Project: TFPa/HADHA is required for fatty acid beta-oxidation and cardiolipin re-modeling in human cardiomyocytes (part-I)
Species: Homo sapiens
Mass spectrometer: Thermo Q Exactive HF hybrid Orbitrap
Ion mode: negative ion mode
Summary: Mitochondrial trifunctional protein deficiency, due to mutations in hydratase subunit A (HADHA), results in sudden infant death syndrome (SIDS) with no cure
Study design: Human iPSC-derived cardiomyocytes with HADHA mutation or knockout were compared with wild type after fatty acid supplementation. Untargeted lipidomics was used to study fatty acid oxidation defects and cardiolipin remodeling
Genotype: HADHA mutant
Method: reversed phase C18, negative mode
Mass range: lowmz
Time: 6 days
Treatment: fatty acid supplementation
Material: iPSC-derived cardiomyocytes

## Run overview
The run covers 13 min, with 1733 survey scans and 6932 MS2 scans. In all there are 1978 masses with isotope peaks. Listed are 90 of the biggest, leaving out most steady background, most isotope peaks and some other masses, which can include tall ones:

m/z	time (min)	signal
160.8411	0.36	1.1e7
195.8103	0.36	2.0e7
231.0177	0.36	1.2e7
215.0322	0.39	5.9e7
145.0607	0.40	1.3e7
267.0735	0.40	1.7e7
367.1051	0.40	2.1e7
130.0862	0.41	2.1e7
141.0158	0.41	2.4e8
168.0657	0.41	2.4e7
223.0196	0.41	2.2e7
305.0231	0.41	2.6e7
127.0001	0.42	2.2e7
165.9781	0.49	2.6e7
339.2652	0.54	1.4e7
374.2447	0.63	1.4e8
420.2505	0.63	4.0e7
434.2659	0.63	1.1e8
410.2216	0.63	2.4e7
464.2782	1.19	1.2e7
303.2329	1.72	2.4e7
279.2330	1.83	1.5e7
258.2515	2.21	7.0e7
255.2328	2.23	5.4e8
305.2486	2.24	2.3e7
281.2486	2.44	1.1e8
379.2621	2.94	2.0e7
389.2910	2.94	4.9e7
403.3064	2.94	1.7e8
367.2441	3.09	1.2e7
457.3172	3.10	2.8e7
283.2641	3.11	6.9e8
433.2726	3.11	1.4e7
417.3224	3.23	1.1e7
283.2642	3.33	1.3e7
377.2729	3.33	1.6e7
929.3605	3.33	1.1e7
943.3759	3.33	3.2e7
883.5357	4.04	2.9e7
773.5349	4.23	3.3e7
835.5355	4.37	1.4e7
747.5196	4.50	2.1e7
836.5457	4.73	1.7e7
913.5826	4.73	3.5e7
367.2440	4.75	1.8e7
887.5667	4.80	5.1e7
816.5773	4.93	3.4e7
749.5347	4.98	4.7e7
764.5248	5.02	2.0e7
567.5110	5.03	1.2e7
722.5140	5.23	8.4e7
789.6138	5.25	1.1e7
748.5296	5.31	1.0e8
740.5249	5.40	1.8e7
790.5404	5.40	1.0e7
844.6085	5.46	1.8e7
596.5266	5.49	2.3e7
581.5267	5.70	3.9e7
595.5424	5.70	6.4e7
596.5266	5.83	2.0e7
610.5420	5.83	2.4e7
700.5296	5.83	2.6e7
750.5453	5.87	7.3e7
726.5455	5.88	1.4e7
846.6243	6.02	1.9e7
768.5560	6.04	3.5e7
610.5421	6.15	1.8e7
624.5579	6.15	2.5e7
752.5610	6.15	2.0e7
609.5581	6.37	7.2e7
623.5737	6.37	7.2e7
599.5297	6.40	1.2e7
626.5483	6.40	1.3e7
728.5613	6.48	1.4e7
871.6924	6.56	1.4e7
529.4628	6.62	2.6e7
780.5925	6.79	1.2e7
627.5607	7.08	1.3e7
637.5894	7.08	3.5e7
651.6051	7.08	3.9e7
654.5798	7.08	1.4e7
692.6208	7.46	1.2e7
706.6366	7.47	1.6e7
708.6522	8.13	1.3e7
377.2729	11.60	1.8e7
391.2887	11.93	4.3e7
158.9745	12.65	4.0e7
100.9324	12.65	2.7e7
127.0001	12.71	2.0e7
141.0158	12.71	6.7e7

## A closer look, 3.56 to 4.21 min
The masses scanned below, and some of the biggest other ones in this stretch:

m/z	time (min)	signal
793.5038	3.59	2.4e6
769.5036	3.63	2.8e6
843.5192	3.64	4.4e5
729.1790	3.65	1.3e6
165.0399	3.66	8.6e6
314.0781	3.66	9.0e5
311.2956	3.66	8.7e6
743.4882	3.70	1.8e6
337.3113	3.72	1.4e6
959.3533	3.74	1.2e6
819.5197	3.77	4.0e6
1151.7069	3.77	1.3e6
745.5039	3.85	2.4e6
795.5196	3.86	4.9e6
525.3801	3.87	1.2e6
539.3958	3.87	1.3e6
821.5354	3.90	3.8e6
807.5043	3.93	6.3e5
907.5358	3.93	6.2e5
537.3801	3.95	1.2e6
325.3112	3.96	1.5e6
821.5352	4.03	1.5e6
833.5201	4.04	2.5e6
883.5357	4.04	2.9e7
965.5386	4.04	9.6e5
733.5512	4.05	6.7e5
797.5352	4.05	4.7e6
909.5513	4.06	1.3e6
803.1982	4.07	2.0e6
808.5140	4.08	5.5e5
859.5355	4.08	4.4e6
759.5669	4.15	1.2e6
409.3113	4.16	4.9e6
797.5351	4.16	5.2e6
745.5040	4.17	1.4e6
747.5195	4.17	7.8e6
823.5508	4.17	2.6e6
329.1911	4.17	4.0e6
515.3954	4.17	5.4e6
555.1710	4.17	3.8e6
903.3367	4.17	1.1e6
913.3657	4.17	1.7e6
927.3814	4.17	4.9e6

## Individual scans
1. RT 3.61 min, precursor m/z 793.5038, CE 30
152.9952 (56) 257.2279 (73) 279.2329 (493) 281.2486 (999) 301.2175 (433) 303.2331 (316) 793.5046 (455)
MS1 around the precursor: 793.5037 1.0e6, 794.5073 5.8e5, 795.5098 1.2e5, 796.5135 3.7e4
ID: [M-H]- of PG 38:6, C44H75O10P (rule-based lipid annotation). Only the total of carbons and double bonds is known.
Annotated peaks: m/z 793.5046 C44H74O10P- (precursor); m/z 303.2331 C20H31O2-; m/z 301.2175 C20H29O2-; m/z 281.2486 C18H33O2-; m/z 279.2329 C18H31O2-; m/z 257.2279 C19H29-; m/z 152.9952 C3H6O5P-

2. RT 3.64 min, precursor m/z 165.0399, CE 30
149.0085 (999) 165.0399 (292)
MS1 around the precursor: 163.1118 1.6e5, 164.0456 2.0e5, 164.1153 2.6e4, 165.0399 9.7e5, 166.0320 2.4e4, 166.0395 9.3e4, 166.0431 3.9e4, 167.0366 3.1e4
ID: Precursor ion composition C4H4F3N4-; no structure assigned.

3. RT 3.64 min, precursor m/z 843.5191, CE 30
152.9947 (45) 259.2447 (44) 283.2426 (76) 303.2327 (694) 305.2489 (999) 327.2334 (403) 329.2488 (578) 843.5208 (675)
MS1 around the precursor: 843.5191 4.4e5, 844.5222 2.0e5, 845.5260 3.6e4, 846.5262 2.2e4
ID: Lipid: PG 42:9 (C48H77O10P, [M-H]-).
Annotated peaks: m/z 843.5208 C48H76O10P- (precursor); m/z 329.2488 C22H33O2-; m/z 327.2334 C22H31O2-; m/z 305.2489 C20H33O2-; m/z 303.2327 C20H31O2-; m/z 283.2426 C21H31-

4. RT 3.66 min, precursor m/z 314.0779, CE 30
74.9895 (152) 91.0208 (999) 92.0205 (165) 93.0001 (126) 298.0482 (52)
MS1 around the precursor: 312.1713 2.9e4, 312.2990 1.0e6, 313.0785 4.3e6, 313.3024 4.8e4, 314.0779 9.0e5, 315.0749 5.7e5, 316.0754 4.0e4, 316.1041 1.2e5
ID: Formula only (level 4): C16H14FN3OS, [M-H]-.

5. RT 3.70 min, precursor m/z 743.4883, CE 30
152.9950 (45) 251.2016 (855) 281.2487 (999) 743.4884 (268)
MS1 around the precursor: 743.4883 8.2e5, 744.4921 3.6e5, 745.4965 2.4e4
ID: Ion formula probably C40H72O10P-.
Annotated peaks: m/z 743.4884 C40H72O10P- (precursor); m/z 281.2487 C18H33O2-; m/z 251.2016 C16H27O2-; m/z 152.9950 C3H6O5P-

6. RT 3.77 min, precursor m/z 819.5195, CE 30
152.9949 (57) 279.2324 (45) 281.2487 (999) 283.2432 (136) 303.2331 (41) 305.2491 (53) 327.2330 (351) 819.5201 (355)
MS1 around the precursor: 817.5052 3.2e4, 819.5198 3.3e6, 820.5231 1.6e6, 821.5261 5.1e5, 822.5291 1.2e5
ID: Lipid: PG 18:1_22:6 (C46H77O10P, [M-H]-). Double-bond positions are not determined.
Annotated peaks: m/z 819.5201 C46H76O10P- (precursor); m/z 327.2330 C22H31O2-; m/z 305.2491 C20H33O2-; m/z 303.2331 C20H31O2-; m/z 283.2432 C21H31-; m/z 281.2487 C18H33O2-; m/z 279.2324 C18H31O2-; m/z 152.9949 C3H6O5P-

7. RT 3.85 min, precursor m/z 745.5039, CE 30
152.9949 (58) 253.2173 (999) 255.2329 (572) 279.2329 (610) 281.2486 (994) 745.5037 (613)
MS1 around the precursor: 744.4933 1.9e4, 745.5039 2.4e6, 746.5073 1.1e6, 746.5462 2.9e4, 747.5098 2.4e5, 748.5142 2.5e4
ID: Lipid: PG 34:2 (C40H75O10P, [M-H]-). Sum composition; the individual chains are not resolved.
Annotated peaks: m/z 745.5037 C40H74O10P- (precursor); m/z 281.2486 C18H33O2-; m/z 279.2329 C18H31O2-; m/z 255.2329 C16H31O2-; m/z 253.2173 C16H29O2-; m/z 152.9949 C3H6O5P-

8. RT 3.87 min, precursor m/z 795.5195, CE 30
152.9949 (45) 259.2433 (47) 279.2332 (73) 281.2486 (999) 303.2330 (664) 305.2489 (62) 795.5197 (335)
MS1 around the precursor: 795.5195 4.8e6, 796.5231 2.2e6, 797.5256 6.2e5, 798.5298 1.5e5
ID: The fragments point to phosphatidylglycerol (or its isomer BMP): PG 18:1_20:4, C44H77O10P, [M-H]-.
Annotated peaks: m/z 795.5197 C44H76O10P- (precursor); m/z 305.2489 C20H33O2-; m/z 303.2330 C20H31O2-; m/z 281.2486 C18H33O2-; m/z 279.2332 C18H31O2-; m/z 259.2433 C19H31-; m/z 152.9949 C3H6O5P-

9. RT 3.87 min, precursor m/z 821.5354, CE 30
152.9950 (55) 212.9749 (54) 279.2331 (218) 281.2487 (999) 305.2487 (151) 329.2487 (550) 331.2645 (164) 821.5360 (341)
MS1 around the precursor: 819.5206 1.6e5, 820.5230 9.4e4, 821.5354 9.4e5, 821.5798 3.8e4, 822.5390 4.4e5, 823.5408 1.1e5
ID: [M-H]- of PG 18:1_22:5, C46H79O10P (rule-based lipid annotation).
Annotated peaks: m/z 821.5360 C46H78O10P- (precursor); m/z 331.2645 C22H35O2-; m/z 329.2487 C22H33O2-; m/z 305.2487 C20H33O2-; m/z 281.2487 C18H33O2-; m/z 279.2331 C18H31O2-; m/z 152.9950 C3H6O5P-

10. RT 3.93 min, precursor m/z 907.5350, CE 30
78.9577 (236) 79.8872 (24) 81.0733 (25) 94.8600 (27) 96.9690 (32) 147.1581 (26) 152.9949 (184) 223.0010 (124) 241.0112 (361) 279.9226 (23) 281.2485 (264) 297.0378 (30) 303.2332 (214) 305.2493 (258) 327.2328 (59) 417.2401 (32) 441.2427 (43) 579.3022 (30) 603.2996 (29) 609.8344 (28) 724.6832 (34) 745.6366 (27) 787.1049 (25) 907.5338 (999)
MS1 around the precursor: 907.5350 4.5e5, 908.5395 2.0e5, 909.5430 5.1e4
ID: phosphatidylinositol; PI 20:3_20:4; C49H81O13P; [M-H]-. Double-bond positions are not determined.
Annotated peaks: m/z 907.5338 C49H80O13P- (precursor); m/z 441.2427 C30H33O3-; m/z 417.2401 C21H38O6P-; m/z 327.2328 C22H31O2-; m/z 305.2493 C20H33O2-; m/z 303.2332 C20H31O2-; m/z 297.0378 C9H14O9P-; m/z 281.2485 C18H33O2-; m/z 241.0112 C6H10O8P-; m/z 223.0010 C6H8O7P-; m/z 152.9949 C3H6O5P-; m/z 96.9690 H2O4P-

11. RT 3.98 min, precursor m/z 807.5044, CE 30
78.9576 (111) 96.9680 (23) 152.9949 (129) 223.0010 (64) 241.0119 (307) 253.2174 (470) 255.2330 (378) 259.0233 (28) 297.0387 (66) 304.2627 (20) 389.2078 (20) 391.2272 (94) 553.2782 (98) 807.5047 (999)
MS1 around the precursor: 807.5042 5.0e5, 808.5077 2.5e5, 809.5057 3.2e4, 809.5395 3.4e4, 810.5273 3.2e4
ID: phosphatidylinositol; PI 16:0_16:1; C41H77O13P; [M-H]-.
Annotated peaks: m/z 807.5047 C41H76O13P- (precursor); m/z 553.2782 C25H46O11P-; m/z 391.2272 C26H31O3-; m/z 297.0387 C9H14O9P-; m/z 259.0233 C6H12O9P-; m/z 255.2330 C16H31O2-; m/z 253.2174 C16H29O2-; m/z 241.0119 C6H10O8P-; m/z 223.0010 C6H8O7P-; m/z 152.9949 C3H6O5P-

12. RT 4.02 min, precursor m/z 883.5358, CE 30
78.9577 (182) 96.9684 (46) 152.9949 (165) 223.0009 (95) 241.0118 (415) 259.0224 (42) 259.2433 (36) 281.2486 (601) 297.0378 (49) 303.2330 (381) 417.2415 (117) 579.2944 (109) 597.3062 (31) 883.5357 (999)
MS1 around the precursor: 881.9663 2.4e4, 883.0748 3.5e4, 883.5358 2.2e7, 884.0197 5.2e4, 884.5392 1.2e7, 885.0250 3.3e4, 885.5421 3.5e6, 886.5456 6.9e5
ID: Fragments are those of a phosphatidylinositol. Mass fits PI 18:1_20:4, C47H81O13P, as [M-H]-.
Annotated peaks: m/z 883.5357 C47H80O13P- (precursor); m/z 597.3062 C27H50O12P-; m/z 579.2944 C27H48O11P-; m/z 417.2415 C21H38O6P-; m/z 303.2330 C20H31O2-; m/z 297.0378 C9H14O9P-; m/z 281.2486 C18H33O2-; m/z 259.2433 C19H31-; m/z 259.0224 C6H12O9P-; m/z 241.0118 C6H10O8P-; m/z 223.0009 C6H8O7P-; m/z 152.9949 C3H6O5P-

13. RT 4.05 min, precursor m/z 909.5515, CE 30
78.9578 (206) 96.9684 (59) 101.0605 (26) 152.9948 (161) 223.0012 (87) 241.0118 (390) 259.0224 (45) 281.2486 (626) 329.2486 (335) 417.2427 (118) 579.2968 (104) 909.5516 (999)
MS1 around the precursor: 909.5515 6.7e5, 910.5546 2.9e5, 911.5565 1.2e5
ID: Lipid: PI 18:1_22:5 (C49H83O13P, [M-H]-).
Annotated peaks: m/z 909.5516 C49H82O13P- (precursor); m/z 417.2427 C28H33O3-; m/z 329.2486 C22H33O2-; m/z 281.2486 C18H33O2-; m/z 259.0224 C6H12O9P-; m/z 241.0118 C6H10O8P-; m/z 223.0012 C6H8O7P-; m/z 152.9948 C3H6O5P-; m/z 101.0605 C5H9O2-

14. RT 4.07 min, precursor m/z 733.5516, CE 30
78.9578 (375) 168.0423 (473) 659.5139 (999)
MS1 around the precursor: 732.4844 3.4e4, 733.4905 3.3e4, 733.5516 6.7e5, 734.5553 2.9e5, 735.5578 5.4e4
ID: Lipid SM 32:1;O2 (C37H75N2O6P, [M+CH3COO]-); chains and positions are not fixed. (p = 0.97).
Annotated peaks: m/z 659.5139 C36H72N2O6P-; m/z 168.0423 C4H11NO4P-

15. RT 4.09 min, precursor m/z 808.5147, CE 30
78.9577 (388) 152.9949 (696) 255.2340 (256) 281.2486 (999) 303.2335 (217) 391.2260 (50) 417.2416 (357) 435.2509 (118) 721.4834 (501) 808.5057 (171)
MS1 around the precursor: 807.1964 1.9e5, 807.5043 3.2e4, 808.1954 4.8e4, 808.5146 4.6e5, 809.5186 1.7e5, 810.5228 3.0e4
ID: Fragments are those of a phosphatidylserine. Mass fits PS 18:1_20:4, C44H76NO10P, as [M-H]-.
Annotated peaks: m/z 808.5057 C44H75NO10P- (precursor); m/z 435.2509 C21H40O7P-; m/z 417.2416 C21H38O6P-; m/z 391.2260 C19H36O6P-; m/z 303.2335 C20H31O2-; m/z 281.2486 C18H33O2-; m/z 152.9949 C3H6O5P-

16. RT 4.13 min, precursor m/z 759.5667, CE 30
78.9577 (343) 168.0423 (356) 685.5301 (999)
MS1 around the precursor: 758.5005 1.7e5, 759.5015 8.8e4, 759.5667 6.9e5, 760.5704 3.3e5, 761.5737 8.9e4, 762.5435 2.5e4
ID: Likely formula C39H77N2O6P ([M+CH3COO]-, ion C41H80N2O8P-). (p = 0.99). Class: Sphingolipids.
Annotated peaks: m/z 685.5301 C38H74N2O6P-; m/z 168.0423 C4H11NO4P-

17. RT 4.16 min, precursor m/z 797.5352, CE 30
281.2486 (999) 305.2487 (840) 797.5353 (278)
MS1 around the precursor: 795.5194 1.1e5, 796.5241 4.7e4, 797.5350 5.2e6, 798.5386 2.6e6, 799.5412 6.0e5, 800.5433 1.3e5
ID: phosphatidylglycerol (or its isomer BMP); PG 18:1_20:3; C44H79O10P; [M-H]-. Chain lengths come from the fragments; sn-positions and double-bond positions are open.
Annotated peaks: m/z 797.5353 C44H78O10P- (precursor); m/z 305.2487 C20H33O2-; m/z 281.2486 C18H33O2-

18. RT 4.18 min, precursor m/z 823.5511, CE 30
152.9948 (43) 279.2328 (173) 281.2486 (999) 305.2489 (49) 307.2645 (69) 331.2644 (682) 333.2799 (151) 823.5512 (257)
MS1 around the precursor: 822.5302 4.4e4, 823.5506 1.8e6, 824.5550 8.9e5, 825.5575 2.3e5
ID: Level 3: PG 18:1_22:4 | C46H81O10P | [M-H]-.
Annotated peaks: m/z 823.5512 C46H80O10P- (precursor); m/z 333.2799 C22H37O2-; m/z 331.2644 C22H35O2-; m/z 307.2645 C20H35O2-; m/z 305.2489 C20H33O2-; m/z 281.2486 C18H33O2-; m/z 279.2328 C18H31O2-

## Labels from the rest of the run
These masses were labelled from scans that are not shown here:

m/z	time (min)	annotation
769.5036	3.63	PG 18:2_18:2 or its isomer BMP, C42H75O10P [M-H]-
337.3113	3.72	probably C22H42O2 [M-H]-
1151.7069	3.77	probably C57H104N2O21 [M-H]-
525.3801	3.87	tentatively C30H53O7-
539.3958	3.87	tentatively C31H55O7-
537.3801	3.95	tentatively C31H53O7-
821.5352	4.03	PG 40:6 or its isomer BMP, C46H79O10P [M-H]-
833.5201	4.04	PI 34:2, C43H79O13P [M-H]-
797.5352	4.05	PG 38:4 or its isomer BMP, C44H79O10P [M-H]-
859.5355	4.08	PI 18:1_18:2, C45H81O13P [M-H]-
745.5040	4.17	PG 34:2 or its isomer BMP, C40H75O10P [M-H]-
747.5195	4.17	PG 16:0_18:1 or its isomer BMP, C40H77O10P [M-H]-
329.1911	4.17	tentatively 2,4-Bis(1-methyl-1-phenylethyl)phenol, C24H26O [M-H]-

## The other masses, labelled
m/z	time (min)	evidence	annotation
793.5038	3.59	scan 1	PG 38:6 or its isomer BMP, C44H75O10P [M-H]-
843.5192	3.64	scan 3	PG 42:9 or its isomer BMP, C48H77O10P [M-H]-
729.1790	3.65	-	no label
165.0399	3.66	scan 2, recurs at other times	C4H4F3N4- (perhaps background, or a peak's tail)
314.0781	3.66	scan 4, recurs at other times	probably C16H14FN3OS [M-H]- (perhaps background, or a peak's tail)
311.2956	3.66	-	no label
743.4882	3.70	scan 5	tentatively C40H72O10P-
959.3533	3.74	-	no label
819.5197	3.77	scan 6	PG 18:1_22:6 or its isomer BMP, C46H77O10P [M-H]-
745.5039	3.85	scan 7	PG 34:2 or its isomer BMP, C40H75O10P [M-H]-
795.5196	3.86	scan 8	PG 18:1_20:4 or its isomer BMP, C44H77O10P [M-H]-
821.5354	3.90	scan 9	PG 18:1_22:5 or its isomer BMP, C46H79O10P [M-H]-
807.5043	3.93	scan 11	PI 16:0_16:1, C41H77O13P [M-H]-
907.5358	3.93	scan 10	PI 20:3_20:4, C49H81O13P [M-H]-
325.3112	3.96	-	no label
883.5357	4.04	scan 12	PI 18:1_20:4, C47H81O13P [M-H]-
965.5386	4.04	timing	probably [M-H+CH3COONa]- of the molecule that gives 883.5357 (PI 18:1_20:4)
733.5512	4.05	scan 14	SM 32:1;O2, C37H75N2O6P [M+CH3COO]-
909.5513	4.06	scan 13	PI 18:1_22:5, C49H83O13P [M-H]-
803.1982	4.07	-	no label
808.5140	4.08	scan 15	PS 18:1_20:4, C44H76NO10P [M-H]-
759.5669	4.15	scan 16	probably C39H77N2O6P [M+CH3COO]-
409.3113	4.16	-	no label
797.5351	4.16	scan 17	PG 18:1_20:3 or its isomer BMP, C44H79O10P [M-H]-
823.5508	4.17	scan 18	PG 18:1_22:4 or its isomer BMP, C46H81O10P [M-H]-
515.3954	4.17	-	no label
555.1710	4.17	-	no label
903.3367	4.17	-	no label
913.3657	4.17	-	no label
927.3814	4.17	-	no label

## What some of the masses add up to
- At 4.04 min, 2 masses probably come from one molecule, PI 18:1_20:4 (C47H81O13P): 883.5357 [M-H]- and 965.5386 [M-H+CH3COONa]-.